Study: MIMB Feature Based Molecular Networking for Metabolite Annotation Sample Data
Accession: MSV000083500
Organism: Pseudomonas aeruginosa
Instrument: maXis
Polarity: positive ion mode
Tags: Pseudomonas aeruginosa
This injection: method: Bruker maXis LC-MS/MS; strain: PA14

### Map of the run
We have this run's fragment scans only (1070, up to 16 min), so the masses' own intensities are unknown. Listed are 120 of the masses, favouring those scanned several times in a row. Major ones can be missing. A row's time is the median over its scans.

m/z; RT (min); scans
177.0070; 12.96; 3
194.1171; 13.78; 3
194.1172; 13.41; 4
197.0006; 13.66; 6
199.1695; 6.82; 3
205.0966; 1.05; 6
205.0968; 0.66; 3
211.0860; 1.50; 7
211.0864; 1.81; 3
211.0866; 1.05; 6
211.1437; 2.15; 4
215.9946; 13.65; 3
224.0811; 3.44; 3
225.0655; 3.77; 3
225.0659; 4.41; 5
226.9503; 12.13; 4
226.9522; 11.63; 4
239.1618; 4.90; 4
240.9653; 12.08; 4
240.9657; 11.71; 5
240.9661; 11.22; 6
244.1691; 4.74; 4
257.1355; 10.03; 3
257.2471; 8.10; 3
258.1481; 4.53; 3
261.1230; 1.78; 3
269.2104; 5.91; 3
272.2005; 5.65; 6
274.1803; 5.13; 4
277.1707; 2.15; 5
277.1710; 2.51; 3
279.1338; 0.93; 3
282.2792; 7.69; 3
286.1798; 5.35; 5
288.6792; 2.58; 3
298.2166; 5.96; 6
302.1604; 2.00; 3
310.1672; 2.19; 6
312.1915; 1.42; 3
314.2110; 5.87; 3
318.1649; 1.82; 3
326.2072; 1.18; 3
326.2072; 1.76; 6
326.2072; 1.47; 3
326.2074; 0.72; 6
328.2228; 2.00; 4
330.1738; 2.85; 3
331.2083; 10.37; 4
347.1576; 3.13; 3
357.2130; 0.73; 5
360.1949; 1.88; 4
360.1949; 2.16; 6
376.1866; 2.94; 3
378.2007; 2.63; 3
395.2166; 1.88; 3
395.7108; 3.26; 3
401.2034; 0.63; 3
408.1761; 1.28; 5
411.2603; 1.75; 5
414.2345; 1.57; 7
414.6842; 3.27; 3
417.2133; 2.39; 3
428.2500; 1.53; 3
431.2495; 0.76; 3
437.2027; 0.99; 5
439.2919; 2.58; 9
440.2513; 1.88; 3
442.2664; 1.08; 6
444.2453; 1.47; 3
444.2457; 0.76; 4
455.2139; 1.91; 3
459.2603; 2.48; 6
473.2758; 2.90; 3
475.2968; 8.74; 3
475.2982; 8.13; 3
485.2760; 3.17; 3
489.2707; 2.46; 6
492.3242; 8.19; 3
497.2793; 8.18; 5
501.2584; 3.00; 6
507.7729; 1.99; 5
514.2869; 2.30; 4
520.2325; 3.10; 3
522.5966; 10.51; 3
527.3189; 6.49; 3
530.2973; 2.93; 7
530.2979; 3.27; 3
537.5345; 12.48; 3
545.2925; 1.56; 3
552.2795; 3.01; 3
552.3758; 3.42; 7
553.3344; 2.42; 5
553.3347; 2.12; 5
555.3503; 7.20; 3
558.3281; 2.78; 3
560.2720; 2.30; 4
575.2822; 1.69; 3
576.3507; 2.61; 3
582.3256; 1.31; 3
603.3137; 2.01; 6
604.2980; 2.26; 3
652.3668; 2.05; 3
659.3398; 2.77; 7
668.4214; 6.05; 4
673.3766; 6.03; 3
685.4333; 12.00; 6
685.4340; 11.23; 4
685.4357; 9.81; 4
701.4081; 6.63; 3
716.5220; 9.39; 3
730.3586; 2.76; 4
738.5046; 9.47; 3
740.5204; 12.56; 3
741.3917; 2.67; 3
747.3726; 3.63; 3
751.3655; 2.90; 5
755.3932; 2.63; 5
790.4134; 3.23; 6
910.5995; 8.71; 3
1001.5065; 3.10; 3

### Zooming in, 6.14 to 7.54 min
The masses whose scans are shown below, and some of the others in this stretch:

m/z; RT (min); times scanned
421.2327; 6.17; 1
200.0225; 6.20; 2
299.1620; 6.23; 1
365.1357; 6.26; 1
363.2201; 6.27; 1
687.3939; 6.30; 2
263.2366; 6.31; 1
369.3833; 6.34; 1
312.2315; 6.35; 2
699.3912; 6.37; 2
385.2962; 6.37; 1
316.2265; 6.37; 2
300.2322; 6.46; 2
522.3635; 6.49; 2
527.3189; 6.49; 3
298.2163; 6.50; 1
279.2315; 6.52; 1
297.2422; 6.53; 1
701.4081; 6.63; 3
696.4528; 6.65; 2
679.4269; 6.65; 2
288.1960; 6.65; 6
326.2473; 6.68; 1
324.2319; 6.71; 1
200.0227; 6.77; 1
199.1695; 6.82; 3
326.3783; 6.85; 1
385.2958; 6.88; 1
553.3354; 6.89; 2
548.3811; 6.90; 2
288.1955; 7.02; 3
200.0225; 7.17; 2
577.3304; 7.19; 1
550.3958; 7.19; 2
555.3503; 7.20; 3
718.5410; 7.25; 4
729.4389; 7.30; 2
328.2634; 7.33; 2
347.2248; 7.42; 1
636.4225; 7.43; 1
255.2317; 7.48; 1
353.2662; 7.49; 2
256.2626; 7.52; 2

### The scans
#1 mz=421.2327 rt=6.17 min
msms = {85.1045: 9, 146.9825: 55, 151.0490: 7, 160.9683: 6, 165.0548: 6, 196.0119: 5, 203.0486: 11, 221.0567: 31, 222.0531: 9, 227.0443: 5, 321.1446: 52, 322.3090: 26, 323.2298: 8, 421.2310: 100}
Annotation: [M+Na]+ of C18H39O7P; best candidate, uncertain: Tri(butoxyethyl)phosphate, CCCCOCCOP(=O)(OCCOCCCC)OCCOCCCC.
Peak assignments:
- 146.9825 = C2H5NaO4P+
- 165.0548 = C9H9O3+
- 321.1446 = C12H27NaO6P+ (loss of C6H12O)
- 421.2310 = precursor
Ranked candidates for C18H39O7P [M+Na]+:
- Tri(butoxyethyl)phosphate, CCCCOCCOP(=O)(OCCOCCCC)OCCOCCCC (0.63)
- something else (0.37)

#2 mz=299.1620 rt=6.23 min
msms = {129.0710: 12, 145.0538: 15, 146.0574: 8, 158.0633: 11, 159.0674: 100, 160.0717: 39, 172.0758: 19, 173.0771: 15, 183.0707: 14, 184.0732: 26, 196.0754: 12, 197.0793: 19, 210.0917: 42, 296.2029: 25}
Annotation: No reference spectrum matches. No formula scored well. Small ions: 129.0710 C10H9+.

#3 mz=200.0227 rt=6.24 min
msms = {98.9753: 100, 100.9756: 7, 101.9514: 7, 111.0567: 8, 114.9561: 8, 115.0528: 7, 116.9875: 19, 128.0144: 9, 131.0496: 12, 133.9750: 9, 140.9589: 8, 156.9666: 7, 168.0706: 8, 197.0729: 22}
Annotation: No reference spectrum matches. No formula scored well.

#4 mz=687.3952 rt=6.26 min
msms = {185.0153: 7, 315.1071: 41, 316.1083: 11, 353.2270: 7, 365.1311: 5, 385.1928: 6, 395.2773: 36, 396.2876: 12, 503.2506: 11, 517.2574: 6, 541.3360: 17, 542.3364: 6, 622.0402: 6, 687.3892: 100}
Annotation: Ion formula probably C33H60NaO13+. This scan alone may not settle the call.
Peak assignments:
- 353.2270 = C27H29+
- 503.2506 = C24H39O11+
- 541.3360 = C27H50NaO9+ (loss of C6H10O4)
- 687.3892 = precursor

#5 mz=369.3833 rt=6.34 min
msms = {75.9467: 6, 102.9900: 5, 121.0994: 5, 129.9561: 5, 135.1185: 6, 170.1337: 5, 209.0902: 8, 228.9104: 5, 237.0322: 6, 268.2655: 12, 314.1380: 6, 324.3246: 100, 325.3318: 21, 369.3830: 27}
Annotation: C23H49N2O+; most likely C23H48N2O as [M+H]+. No structure assigned.
Peak assignments:
- 268.2655 = C17H34NO+ (loss of C6H15N)
- 324.3246 = C21H42NO+ (loss of C2H7N)
- 369.3830 = precursor
Ranked candidates for C23H48N2O [M+H]+:
- Stearamidopropyl dimethylamine, CCCCCCCCCCCCCCCCCC(=O)NCCCN(C)C (0.33)
- N-[3-(dimethylamino)propyl]-16-methylheptadecanamide, CC(C)CCCCCCCCCCCCCCC(=O)NCCCN(C)C (0.12)
- N-[1-(dimethylamino)propan-2-yl]octadecanamide, CCCCCCCCCCCCCCCCCC(=O)NC(C)CN(C)C (0.04)
- something else (0.51)

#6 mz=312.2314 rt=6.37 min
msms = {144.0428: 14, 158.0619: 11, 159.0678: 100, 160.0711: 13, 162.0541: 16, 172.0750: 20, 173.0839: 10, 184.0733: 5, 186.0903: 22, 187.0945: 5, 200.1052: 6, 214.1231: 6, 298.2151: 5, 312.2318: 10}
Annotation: C21H30NO+; most likely C21H29NO as [M+H]+. No structure assigned. Likely class: Quinolines and derivatives. This scan alone may not settle the call.
Peak assignments:
- 159.0678 = C10H9NO+•
- 172.0750 = C11H10NO+ (loss of C10H20)
- 173.0839 = C11H11NO+•
- 186.0903 = C12H12NO+ (loss of C9H18)
- 214.1231 = C14H16NO+ (loss of C7H14)
- 298.2151 = C20H28NO+ (loss of CH2)
- 312.2318 = precursor
Ranked candidates for C21H29NO [M+H]+:
- CCCCCCCCC=CCCc1cc(=O)c2ccccc2[nH]1 (in silico) (0.07)
- 2-(3'-(2'-hexylcyclopropyl)propyl)-4-hydroxyquinoline, CCCCCCC1CC1CCCc1cc(=O)c2ccccc2[nH]1 (0.06)
- something else (0.87)

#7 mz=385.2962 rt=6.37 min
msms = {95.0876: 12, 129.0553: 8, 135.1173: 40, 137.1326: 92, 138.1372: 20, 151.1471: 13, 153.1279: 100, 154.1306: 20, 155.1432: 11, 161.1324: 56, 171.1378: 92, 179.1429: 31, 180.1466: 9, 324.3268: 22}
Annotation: Ion formula probably C22H41O5+.
Peak assignments:
- 129.0553 = C6H9O3+
- 135.1173 = C10H15+
- 137.1326 = C10H17+
- 153.1279 = C10H17O+
- 155.1432 = C10H19O+
- 161.1324 = C12H17+
- 171.1378 = C10H19O2+
- 179.1429 = C12H19O+

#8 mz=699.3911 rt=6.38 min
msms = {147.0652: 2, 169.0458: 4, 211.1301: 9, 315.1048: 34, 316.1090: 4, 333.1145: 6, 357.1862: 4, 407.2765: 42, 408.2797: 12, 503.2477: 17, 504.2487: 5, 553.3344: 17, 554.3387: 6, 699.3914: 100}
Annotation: C34H60NaO13+; most likely C34H60O13 as [M+Na]+. No structure assigned.
Peak assignments:
- 147.0652 = C6H11O4+
- 211.1301 = C10H20NaO3+
- 315.1048 = C12H20NaO8+
- 357.1862 = C25H25O2+
- 407.2765 = C22H40NaO5+
- 553.3344 = C28H50NaO9+ (loss of C6H10O4)
- 699.3914 = precursor
Ranked candidates for C34H60O13 [M+Na]+:
- CCCCCCCC=CC(CC(=O)O)OC(=O)CC(CCCCCCC)OC1OC(C)C(O)C(O)C1OC1OC(C)C(O)C(O)C1O (in silico) (0.12)
- something else (0.88)

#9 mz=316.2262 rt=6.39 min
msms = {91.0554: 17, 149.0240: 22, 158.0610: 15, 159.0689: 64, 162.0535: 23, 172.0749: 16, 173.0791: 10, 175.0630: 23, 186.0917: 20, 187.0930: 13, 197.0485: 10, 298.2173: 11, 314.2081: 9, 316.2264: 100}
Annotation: C20H30NO2+; most likely C20H29NO2 as [M+H]+. No structure assigned.
Peak assignments:
- 91.0554 = C7H7+
- 158.0610 = C10H8NO+ (loss of C10H22O)
- 159.0689 = C10H9NO+•
- 172.0749 = C11H10NO+ (loss of C9H20O)
- 175.0630 = C10H9NO2+•
- 186.0917 = C12H12NO+ (loss of C8H18O)
- 298.2173 = C20H28NO+ (loss of H2O)
- 316.2264 = precursor

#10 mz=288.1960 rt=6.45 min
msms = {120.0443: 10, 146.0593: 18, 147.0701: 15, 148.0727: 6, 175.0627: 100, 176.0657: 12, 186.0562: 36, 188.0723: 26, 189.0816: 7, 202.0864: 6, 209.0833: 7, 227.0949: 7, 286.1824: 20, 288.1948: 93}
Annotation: The ion is C18H26NO2+. Likely class: Quinolines and derivatives. This scan alone may not settle the call.
Peak assignments:
- 120.0443 = C7H6NO+ (loss of C11H20O)
- 146.0593 = C9H8NO+ (loss of C9H18O)
- 175.0627 = C10H9NO2+•
- 202.0864 = C12H12NO2+ (loss of C6H14)
- 288.1948 = precursor

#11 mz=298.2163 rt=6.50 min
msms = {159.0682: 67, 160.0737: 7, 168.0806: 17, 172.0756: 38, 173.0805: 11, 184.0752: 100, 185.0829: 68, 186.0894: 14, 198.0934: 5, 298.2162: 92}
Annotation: Best formula C20H27NO as [M+H]+; not identified further.
Peak assignments:
- 159.0682 = C10H9NO+•
- 168.0806 = C12H10N+ (loss of C8H18O)
- 172.0756 = C11H10NO+ (loss of C9H18)
- 184.0752 = C12H10NO+ (loss of C8H18)
- 185.0829 = C12H11NO+•
- 298.2162 = precursor

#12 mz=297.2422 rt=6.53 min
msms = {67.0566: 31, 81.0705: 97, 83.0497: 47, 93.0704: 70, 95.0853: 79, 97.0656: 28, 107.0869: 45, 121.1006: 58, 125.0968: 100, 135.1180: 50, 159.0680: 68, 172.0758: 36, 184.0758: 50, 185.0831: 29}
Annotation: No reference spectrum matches. Formula candidates: C18H33O3+, score 0.81. Under C18H33O3+: assigned ions: 135.1180 C10H15+, 125.0968 C8H13O+, 121.1006 C9H13+, 97.0656 C6H9O+, 95.0853 C7H11+, 93.0704 C7H9+, 83.0497 C5H7O+, 81.0705 C6H9+.

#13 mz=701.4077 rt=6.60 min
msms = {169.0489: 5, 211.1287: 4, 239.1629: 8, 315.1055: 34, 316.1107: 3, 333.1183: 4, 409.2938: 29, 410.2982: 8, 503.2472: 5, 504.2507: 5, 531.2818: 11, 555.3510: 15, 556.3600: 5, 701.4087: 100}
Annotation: [M+Na]+ of C34H62O13; a weak lead is CCCCCCCCCC(CC(=O)O)OC(=O)CC(CCCCCCC)OC1OC(C)C(O)C(O)C1OC1OC(C)C(O)C(O)C1O or something close to it. Likely class: Fatty Acyls.
Peak assignments:
- 169.0489 = C8H9O4+
- 315.1055 = C12H20NaO8+
- 333.1183 = C14H21O9+
- 531.2818 = C26H43O11+
- 555.3510 = C28H52NaO9+ (loss of C6H10O4)
- 701.4087 = precursor
Ranked candidates for C34H62O13 [M+Na]+:
- CCCCCCCCCC(CC(=O)O)OC(=O)CC(CCCCCCC)OC1OC(C)C(O)C(O)C1OC1OC(C)C(O)C(O)C1O (0.38)
- something else (0.62)

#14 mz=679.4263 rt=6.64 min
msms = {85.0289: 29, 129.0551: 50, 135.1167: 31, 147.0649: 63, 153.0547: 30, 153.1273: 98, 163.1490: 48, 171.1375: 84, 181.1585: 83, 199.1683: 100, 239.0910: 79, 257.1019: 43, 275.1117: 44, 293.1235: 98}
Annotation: Comes out with scan 13, and the two masses fit one molecule, C34H62O13, as [M+Na]+ there and [M+H]+ here. Going by this scan only: [M+H]+ of C34H62O13; a weak lead is CCCCCCCCCC(CC(=O)OC(CCCCCCC)CC(=O)O)OC1OC(C)C(O)C(O)C1OC1OC(C)C(O)C(O)C1O or something close to it. Likely class: Fatty Acyls.
Peak assignments:
- 85.0289 = C4H5O2+
- 129.0551 = C6H9O3+
- 135.1167 = C10H15+
- 147.0649 = C6H11O4+
- 153.0547 = C8H9O3+
- 153.1273 = C10H17O+
- 163.1490 = C12H19+
- 171.1375 = C10H19O2+
- 181.1585 = C12H21O+
- 199.1683 = C12H23O2+
- 239.0910 = C12H15O5+
- 257.1019 = C12H17O6+
- 275.1117 = C12H19O7+
- 293.1235 = C12H21O8+
Ranked candidates for C34H62O13 [M+H]+:
- CCCCCCCCCC(CC(=O)OC(CCCCCCC)CC(=O)O)OC1OC(C)C(O)C(O)C1OC1OC(C)C(O)C(O)C1O (0.18)
- CCCCCCCCCC(CC(=O)O)OC(=O)CC(CCCCCCC)OC1OC(C)C(O)C(O)C1OC1OC(C)C(O)C(O)C1O (0.14)
- something else (0.68)

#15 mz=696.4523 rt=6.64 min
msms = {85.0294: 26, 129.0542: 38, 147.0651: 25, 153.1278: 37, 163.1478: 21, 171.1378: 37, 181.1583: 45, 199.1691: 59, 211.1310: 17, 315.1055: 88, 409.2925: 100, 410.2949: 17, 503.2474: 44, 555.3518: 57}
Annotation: Elutes with scan 13, and together they fit one molecule, C34H62O13, as [M+Na]+ there and [M+NH4]+ here. The ion is then C34H66NO13+.
Peak assignments:
- 85.0294 = C4H5O2+
- 129.0542 = C6H9O3+
- 147.0651 = C6H11O4+
- 153.1278 = C10H17O+
- 163.1478 = C12H19+
- 171.1378 = C10H19O2+
- 181.1583 = C12H21O+
- 199.1691 = C12H23O2+
Ranked candidates for C34H62O13 [M+NH4]+:
- CCCCCCCCCC(CC(=O)OC(CCCCCCC)CC(=O)O)OC1OC(C)C(O)C(O)C1OC1OC(C)C(O)C(O)C1O (0.09)
- CCCCCCCCCC(CC(=O)O)OC(=O)CC(CCCCCCC)OC1OC(C)C(O)C(O)C1OC1OC(C)C(O)C(O)C1O (0.07)
- CCCCCCCCCC(CC(=O)O)OC(=O)CC(CCCCCCC)OC1OC(C)C(O)C(O)C1(O)C1OC(C)C(O)C(O)C1O (0.04)
- something else (0.80)

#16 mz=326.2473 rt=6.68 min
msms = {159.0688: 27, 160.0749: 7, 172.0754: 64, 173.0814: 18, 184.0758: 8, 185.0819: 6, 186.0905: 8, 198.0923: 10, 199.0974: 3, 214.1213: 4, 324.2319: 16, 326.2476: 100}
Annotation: C22H32NO+; most likely C22H31NO as [M+H]+. No structure assigned.
Peak assignments:
- 159.0688 = C10H9NO+•
- 172.0754 = C11H10NO+ (loss of C11H22)
- 184.0758 = C12H10NO+ (loss of C10H22)
- 186.0905 = C12H12NO+ (loss of C10H20)
- 198.0923 = C13H12NO+ (loss of C9H20)
- 326.2476 = precursor

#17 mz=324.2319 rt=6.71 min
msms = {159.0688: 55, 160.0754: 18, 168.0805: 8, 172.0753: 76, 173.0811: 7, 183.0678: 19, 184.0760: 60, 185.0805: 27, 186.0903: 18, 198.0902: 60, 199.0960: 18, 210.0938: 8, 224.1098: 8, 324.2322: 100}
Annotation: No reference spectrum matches. Formula candidates: C22H30NO+, score 0.84. Top candidate: [M+H]+ of C22H29NO. Under C22H30NO+: assigned ions: 186.0903 C12H12NO+, 184.0760 C12H10NO+, 172.0753 C11H10NO+, 168.0805 C12H10N+, 160.0754 C10H10NO+.

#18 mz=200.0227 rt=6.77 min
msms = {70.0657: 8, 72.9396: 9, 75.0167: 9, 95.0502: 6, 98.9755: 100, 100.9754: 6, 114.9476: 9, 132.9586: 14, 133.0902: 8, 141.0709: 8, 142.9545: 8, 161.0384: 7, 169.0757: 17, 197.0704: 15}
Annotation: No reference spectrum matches. No formula scored well. Small ions: 95.0502 C6H7O+.

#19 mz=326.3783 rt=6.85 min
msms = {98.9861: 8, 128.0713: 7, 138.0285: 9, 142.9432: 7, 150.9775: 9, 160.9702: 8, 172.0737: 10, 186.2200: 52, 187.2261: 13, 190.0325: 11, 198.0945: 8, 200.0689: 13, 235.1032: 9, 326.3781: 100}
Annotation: Ion formula probably C22H48N+.

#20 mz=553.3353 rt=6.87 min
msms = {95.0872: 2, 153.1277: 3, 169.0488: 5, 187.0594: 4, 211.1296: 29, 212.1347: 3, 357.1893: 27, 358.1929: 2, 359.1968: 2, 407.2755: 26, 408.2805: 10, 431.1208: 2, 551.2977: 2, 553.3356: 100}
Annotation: C28H50NaO9+; most likely C28H50O9 as [M+Na]+. No structure assigned.
Peak assignments:
- 153.1277 = C10H17O+
- 169.0488 = C8H9O4+
- 187.0594 = C8H11O5+
- 211.1296 = C10H20NaO3+
- 407.2755 = C22H40NaO5+ (loss of C6H10O4)
- 553.3356 = precursor
Ranked candidates for C28H50O9 [M+Na]+:
- CCCCCCC=CCC(CC(=O)OC(CCCCCCC)CC(=O)O)OC1OC(C)C(O)C(O)C1O (0.12)
- CCCCCCCC=CC(CC(=O)O)OC(=O)CC(CCCCCCC)OC1OC(C)C(O)C(O)C1O (in silico) (0.11)
- something else (0.77)

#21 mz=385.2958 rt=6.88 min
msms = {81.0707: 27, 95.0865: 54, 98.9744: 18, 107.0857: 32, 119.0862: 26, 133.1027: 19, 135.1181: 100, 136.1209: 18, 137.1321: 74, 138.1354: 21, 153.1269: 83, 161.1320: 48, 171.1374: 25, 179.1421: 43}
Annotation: Ion formula probably C22H41O5+.
Peak assignments:
- 81.0707 = C6H9+
- 95.0865 = C7H11+
- 107.0857 = C8H11+
- 119.0862 = C9H11+
- 137.1321 = C10H17+
- 153.1269 = C10H17O+
- 161.1320 = C12H17+
- 171.1374 = C10H19O2+
- 179.1421 = C12H19O+

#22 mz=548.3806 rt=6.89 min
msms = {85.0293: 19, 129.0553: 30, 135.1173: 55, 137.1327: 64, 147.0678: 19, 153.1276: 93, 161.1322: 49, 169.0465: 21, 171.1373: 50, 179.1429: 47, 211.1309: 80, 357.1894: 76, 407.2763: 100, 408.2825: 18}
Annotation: Comes out with scan 20, and the two masses fit one molecule, C28H50O9, as [M+Na]+ there and [M+NH4]+ here. The ion is then C28H54NO9+.
Peak assignments:
- 85.0293 = C4H5O2+
- 129.0553 = C6H9O3+
- 135.1173 = C10H15+
- 137.1327 = C10H17+
- 153.1276 = C10H17O+
- 161.1322 = C12H17+
- 171.1373 = C10H19O2+
- 179.1429 = C12H19O+

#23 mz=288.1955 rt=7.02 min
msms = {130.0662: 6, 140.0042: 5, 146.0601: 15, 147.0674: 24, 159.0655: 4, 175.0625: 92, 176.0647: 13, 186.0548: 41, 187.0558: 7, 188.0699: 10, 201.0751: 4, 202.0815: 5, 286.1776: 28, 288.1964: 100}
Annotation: The ion is C18H26NO2+. This scan alone may not settle the call.
Peak assignments:
- 130.0662 = C9H8N+ (loss of C9H18O2)
- 146.0601 = C9H8NO+ (loss of C9H18O)
- 147.0674 = C9H9NO+•
- 175.0625 = C10H9NO2+•
- 188.0699 = C11H10NO2+ (loss of C7H16)
- 288.1964 = precursor

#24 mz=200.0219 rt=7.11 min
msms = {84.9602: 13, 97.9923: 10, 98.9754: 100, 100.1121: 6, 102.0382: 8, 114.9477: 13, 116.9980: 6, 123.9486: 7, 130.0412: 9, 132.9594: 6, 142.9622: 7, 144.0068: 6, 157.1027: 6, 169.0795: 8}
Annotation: Ion formula probably C4H10NO6S+.
Peak assignments:
- 98.9754 = H3O4S+ (loss of C4H7NO2)
- 132.9594 = C3HO4S+

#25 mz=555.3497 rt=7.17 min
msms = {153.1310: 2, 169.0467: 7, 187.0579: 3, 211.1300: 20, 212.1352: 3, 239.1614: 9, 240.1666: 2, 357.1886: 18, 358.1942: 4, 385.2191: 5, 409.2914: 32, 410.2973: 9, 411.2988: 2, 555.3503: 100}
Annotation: [M+Na]+ of C28H52O9; a weak lead is CCCCCCCCCC(CC(=O)O)OC(=O)CC(CCCCCCC)OC1OC(C)C(O)C(O)C1O or something close to it.
Peak assignments:
- 169.0467 = C6H10NaO4+
- 187.0579 = C6H12NaO5+
- 211.1300 = C10H20NaO3+
- 239.1614 = C12H24NaO3+
- 357.1886 = C16H30NaO7+ (loss of C12H22O2)
- 385.2191 = C18H34NaO7+ (loss of C10H18O2)
- 409.2914 = C22H42NaO5+ (loss of C6H10O4)
- 555.3503 = precursor
Ranked candidates for C28H52O9 [M+Na]+:
- CCCCCCCCCC(CC(=O)O)OC(=O)CC(CCCCCCC)OC1OC(C)C(O)C(O)C1O (0.40)
- CCCCCCCCCC(CC(=O)OC(CCCCCCC)CC(=O)O)OC1OC(C)C(O)C(O)C1O (0.15)
- something else (0.45)

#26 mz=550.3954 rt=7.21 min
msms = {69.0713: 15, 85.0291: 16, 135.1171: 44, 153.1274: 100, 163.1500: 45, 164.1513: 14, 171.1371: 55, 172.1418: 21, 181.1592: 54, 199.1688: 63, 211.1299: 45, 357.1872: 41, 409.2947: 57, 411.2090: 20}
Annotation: Comes out with scan 25, and together they fit one molecule, C28H52O9, as [M+Na]+ there and [M+NH4]+ here. So this ion is probably C28H56NO9+.
Peak assignments:
- 85.0291 = C4H5O2+
- 135.1171 = C10H15+
- 153.1274 = C10H17O+
- 171.1371 = C10H19O2+
- 181.1592 = C12H21O+
- 199.1688 = C12H23O2+
Ranked candidates for C28H52O9 [M+NH4]+:
- CCCCCCCCCC(CC(=O)O)OC(=O)CC(CCCCCCC)OC1OC(C)C(O)C(O)C1O (0.20)
- CCCCCCCCCC(CC(=O)OC(CCCCCCC)CC(=O)O)OC1OC(C)C(O)C(O)C1O (0.16)
- something else (0.64)

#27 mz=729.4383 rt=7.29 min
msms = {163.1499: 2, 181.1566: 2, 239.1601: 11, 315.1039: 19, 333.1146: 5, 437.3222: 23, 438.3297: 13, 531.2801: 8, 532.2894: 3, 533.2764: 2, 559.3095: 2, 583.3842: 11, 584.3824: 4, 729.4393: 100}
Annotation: C36H66NaO13+; most likely C36H66O13 as [M+Na]+. No structure assigned.
Peak assignments:
- 181.1566 = C10H22NaO+
- 437.3222 = C24H46NaO5+
- 729.4393 = precursor
Ranked candidates for C36H66O13 [M+Na]+:
- CCCCCCCCCC(CC(=O)O)OC(=O)CC(CCCCCCCCC)OC1OC(C)C(O)C(O)C1OC1OC(C)C(O)C(O)C1O (0.48)
- something else (0.52)

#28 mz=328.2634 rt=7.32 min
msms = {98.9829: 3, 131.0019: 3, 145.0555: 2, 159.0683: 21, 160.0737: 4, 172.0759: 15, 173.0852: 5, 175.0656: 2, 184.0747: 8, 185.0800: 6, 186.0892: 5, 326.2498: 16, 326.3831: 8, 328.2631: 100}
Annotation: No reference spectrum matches. Formula candidates: C22H34NO+, score 0.54. Top candidate: [M+H]+ of C22H33NO.

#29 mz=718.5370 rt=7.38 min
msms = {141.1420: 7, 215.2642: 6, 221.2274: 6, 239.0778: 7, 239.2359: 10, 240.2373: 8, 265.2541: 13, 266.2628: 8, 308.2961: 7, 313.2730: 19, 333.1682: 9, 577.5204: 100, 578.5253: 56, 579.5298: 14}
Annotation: PE 34:1, C39H76NO8P, [M+H]+; phosphatidylethanolamine by its class-specific fragments.
Peak assignments:
- 221.2274 = C16H29+
- 239.2359 = C16H31O+
- 265.2541 = C18H33O+
- 308.2961 = C20H38NO+
- 313.2730 = C19H37O3+
- 577.5204 = C37H69O4+ (loss of C2H8NO4P)
- 578.5253 = C33H73NO4P+ (loss of C6H4O4)

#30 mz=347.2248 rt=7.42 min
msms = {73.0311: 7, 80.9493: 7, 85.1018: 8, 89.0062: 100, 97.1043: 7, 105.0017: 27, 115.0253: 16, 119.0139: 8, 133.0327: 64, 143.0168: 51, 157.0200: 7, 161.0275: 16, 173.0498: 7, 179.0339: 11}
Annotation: [M+H]+ of C18H34O4S; a weak lead is 3-(3-dodecoxy-3-oxopropyl)sulfanylpropanoic acid, CCCCCCCCCCCCOC(=O)CCSCCC(=O)O or something close to it.
Peak assignments:
- 85.1018 = C6H13+
- 89.0062 = C3H5OS+
- 133.0327 = C5H9O2S+
- 143.0168 = C6H7O2S+
- 161.0275 = C6H9O3S+ (loss of C12H26O)

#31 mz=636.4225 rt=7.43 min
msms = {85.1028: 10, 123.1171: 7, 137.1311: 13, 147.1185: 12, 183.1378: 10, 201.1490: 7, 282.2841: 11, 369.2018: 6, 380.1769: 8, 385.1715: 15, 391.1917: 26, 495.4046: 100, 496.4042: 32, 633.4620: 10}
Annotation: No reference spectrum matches. No formula scored well. Precursor loses C2H8NO4P to 495.4046. Small ions: 123.1171 C9H15+.

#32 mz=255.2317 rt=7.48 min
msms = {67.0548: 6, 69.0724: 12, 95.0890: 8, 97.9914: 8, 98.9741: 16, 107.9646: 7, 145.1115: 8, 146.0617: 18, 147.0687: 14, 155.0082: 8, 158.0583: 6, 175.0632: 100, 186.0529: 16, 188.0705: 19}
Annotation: Ion formula probably C16H31O2+. Much of the strong signal is not assigned to this ion.

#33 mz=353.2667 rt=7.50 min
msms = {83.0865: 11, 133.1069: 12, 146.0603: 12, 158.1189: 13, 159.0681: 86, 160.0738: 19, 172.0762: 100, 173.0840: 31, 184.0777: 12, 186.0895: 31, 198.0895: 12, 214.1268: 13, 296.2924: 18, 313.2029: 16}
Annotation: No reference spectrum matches. No formula scored well. Small ions: 83.0865 C6H11+.

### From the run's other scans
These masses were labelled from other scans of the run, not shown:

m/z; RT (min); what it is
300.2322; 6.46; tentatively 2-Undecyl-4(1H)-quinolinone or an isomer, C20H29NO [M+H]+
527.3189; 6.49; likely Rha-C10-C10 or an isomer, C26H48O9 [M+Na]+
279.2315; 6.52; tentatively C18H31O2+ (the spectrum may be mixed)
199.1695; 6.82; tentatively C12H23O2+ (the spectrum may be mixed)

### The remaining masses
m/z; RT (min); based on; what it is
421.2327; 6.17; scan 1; tentatively Tri(butoxyethyl)phosphate, C18H39O7P [M+Na]+, usually a lab contaminant
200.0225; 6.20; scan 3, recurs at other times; not assigned (perhaps background, or a peak's tail)
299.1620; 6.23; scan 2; not assigned
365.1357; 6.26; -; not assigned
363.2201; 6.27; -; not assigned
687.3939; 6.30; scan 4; tentatively C33H60NaO13+
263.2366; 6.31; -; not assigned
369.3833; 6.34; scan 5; probably C23H48N2O [M+H]+
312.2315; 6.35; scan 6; probably C21H29NO [M+H]+
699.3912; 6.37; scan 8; probably C34H60O13 [M+Na]+
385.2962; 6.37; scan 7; tentatively C22H41O5+
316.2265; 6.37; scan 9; probably C20H29NO2 [M+H]+
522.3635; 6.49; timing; probably [M+NH4]+ of the molecule that gives 527.3189 (likely Rha-C10-C10 or an isomer)
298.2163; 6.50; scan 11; probably C20H27NO [M+H]+
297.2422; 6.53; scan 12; not assigned
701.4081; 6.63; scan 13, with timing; tentatively CCCCCCCCCC(CC(=O)O)OC(=O)CC(CCCCCCC)OC1OC(C)C(O)C(O)C1OC1OC(C)C(O)C(O)C1O or an isomer, C34H62O13 [M+Na]+, though it may just be [M+Na]+ of the molecule that gives 679.4269 (C34H62O13)
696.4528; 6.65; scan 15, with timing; probably [M+NH4]+ of the molecule that gives 679.4269 (C34H62O13)
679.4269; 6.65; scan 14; tentatively CCCCCCCCCC(CC(=O)OC(CCCCCCC)CC(=O)O)OC1OC(C)C(O)C(O)C1OC1OC(C)C(O)C(O)C1O or an isomer, C34H62O13 [M+H]+
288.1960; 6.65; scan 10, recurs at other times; probably C18H26NO2+ (perhaps background, or a peak's tail)
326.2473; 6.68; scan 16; probably C22H31NO [M+H]+
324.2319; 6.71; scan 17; not assigned
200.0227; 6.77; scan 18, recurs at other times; not assigned (perhaps background, or a peak's tail)
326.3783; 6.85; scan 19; tentatively C22H48N+
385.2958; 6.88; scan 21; tentatively C22H41O5+
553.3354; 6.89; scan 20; probably C28H50O9 [M+Na]+
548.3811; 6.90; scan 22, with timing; probably [M+NH4]+ of the molecule that gives 553.3354 (C28H50O9)
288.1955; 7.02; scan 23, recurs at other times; probably C18H26NO2+ (perhaps background, or a peak's tail)
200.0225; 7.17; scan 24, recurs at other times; tentatively C4H10NO6S+ (perhaps background, or a peak's tail)
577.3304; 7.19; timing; probably [M+2Na-H]+ of the molecule that gives 555.3503 (C28H52O9)
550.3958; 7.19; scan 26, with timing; probably [M+NH4]+ of the molecule that gives 555.3503 (C28H52O9)
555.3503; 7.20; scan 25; tentatively CCCCCCCCCC(CC(=O)O)OC(=O)CC(CCCCCCC)OC1OC(C)C(O)C(O)C1O or an isomer, C28H52O9 [M+Na]+
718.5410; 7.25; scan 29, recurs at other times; PE 34:1, C39H76NO8P [M+H]+ (perhaps background, or a peak's tail)
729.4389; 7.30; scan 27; probably C36H66O13 [M+Na]+
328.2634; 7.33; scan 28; not assigned
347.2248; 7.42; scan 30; tentatively 3-(3-dodecoxy-3-oxopropyl)sulfanylpropanoic acid or an isomer, C18H34O4S [M+H]+, usually a lab contaminant
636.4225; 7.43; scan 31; not assigned
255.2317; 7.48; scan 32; tentatively C16H31O2+ (the spectrum may be mixed)
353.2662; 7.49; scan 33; not assigned
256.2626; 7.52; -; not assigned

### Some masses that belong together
- At 6.49 min, 2 masses probably come from one molecule, likely Rha-C10-C10 or an isomer (C26H48O9): 527.3189 [M+Na]+ and 522.3635 [M+NH4]+.
- At 6.65 min, 2 masses probably come from one molecule, tentatively CCCCCCCCCC(CC(=O)OC(CCCCCCC)CC(=O)O)OC1OC(C)C(O)C(O)C1OC1OC(C)C(O)C(O)C1O or an isomer (C34H62O13): 679.4269 [M+H]+ and 696.4528 [M+NH4]+.
- At 6.89 min, 2 masses probably come from one molecule, C28H50O9: 553.3354 [M+Na]+ and 548.3811 [M+NH4]+.
- At 7.20 min, 3 masses probably come from one molecule, tentatively CCCCCCCCCC(CC(=O)O)OC(=O)CC(CCCCCCC)OC1OC(C)C(O)C(O)C1O or an isomer (C28H52O9): 555.3503 [M+Na]+, 550.3958 [M+NH4]+ and 577.3304 [M+2Na-H]+.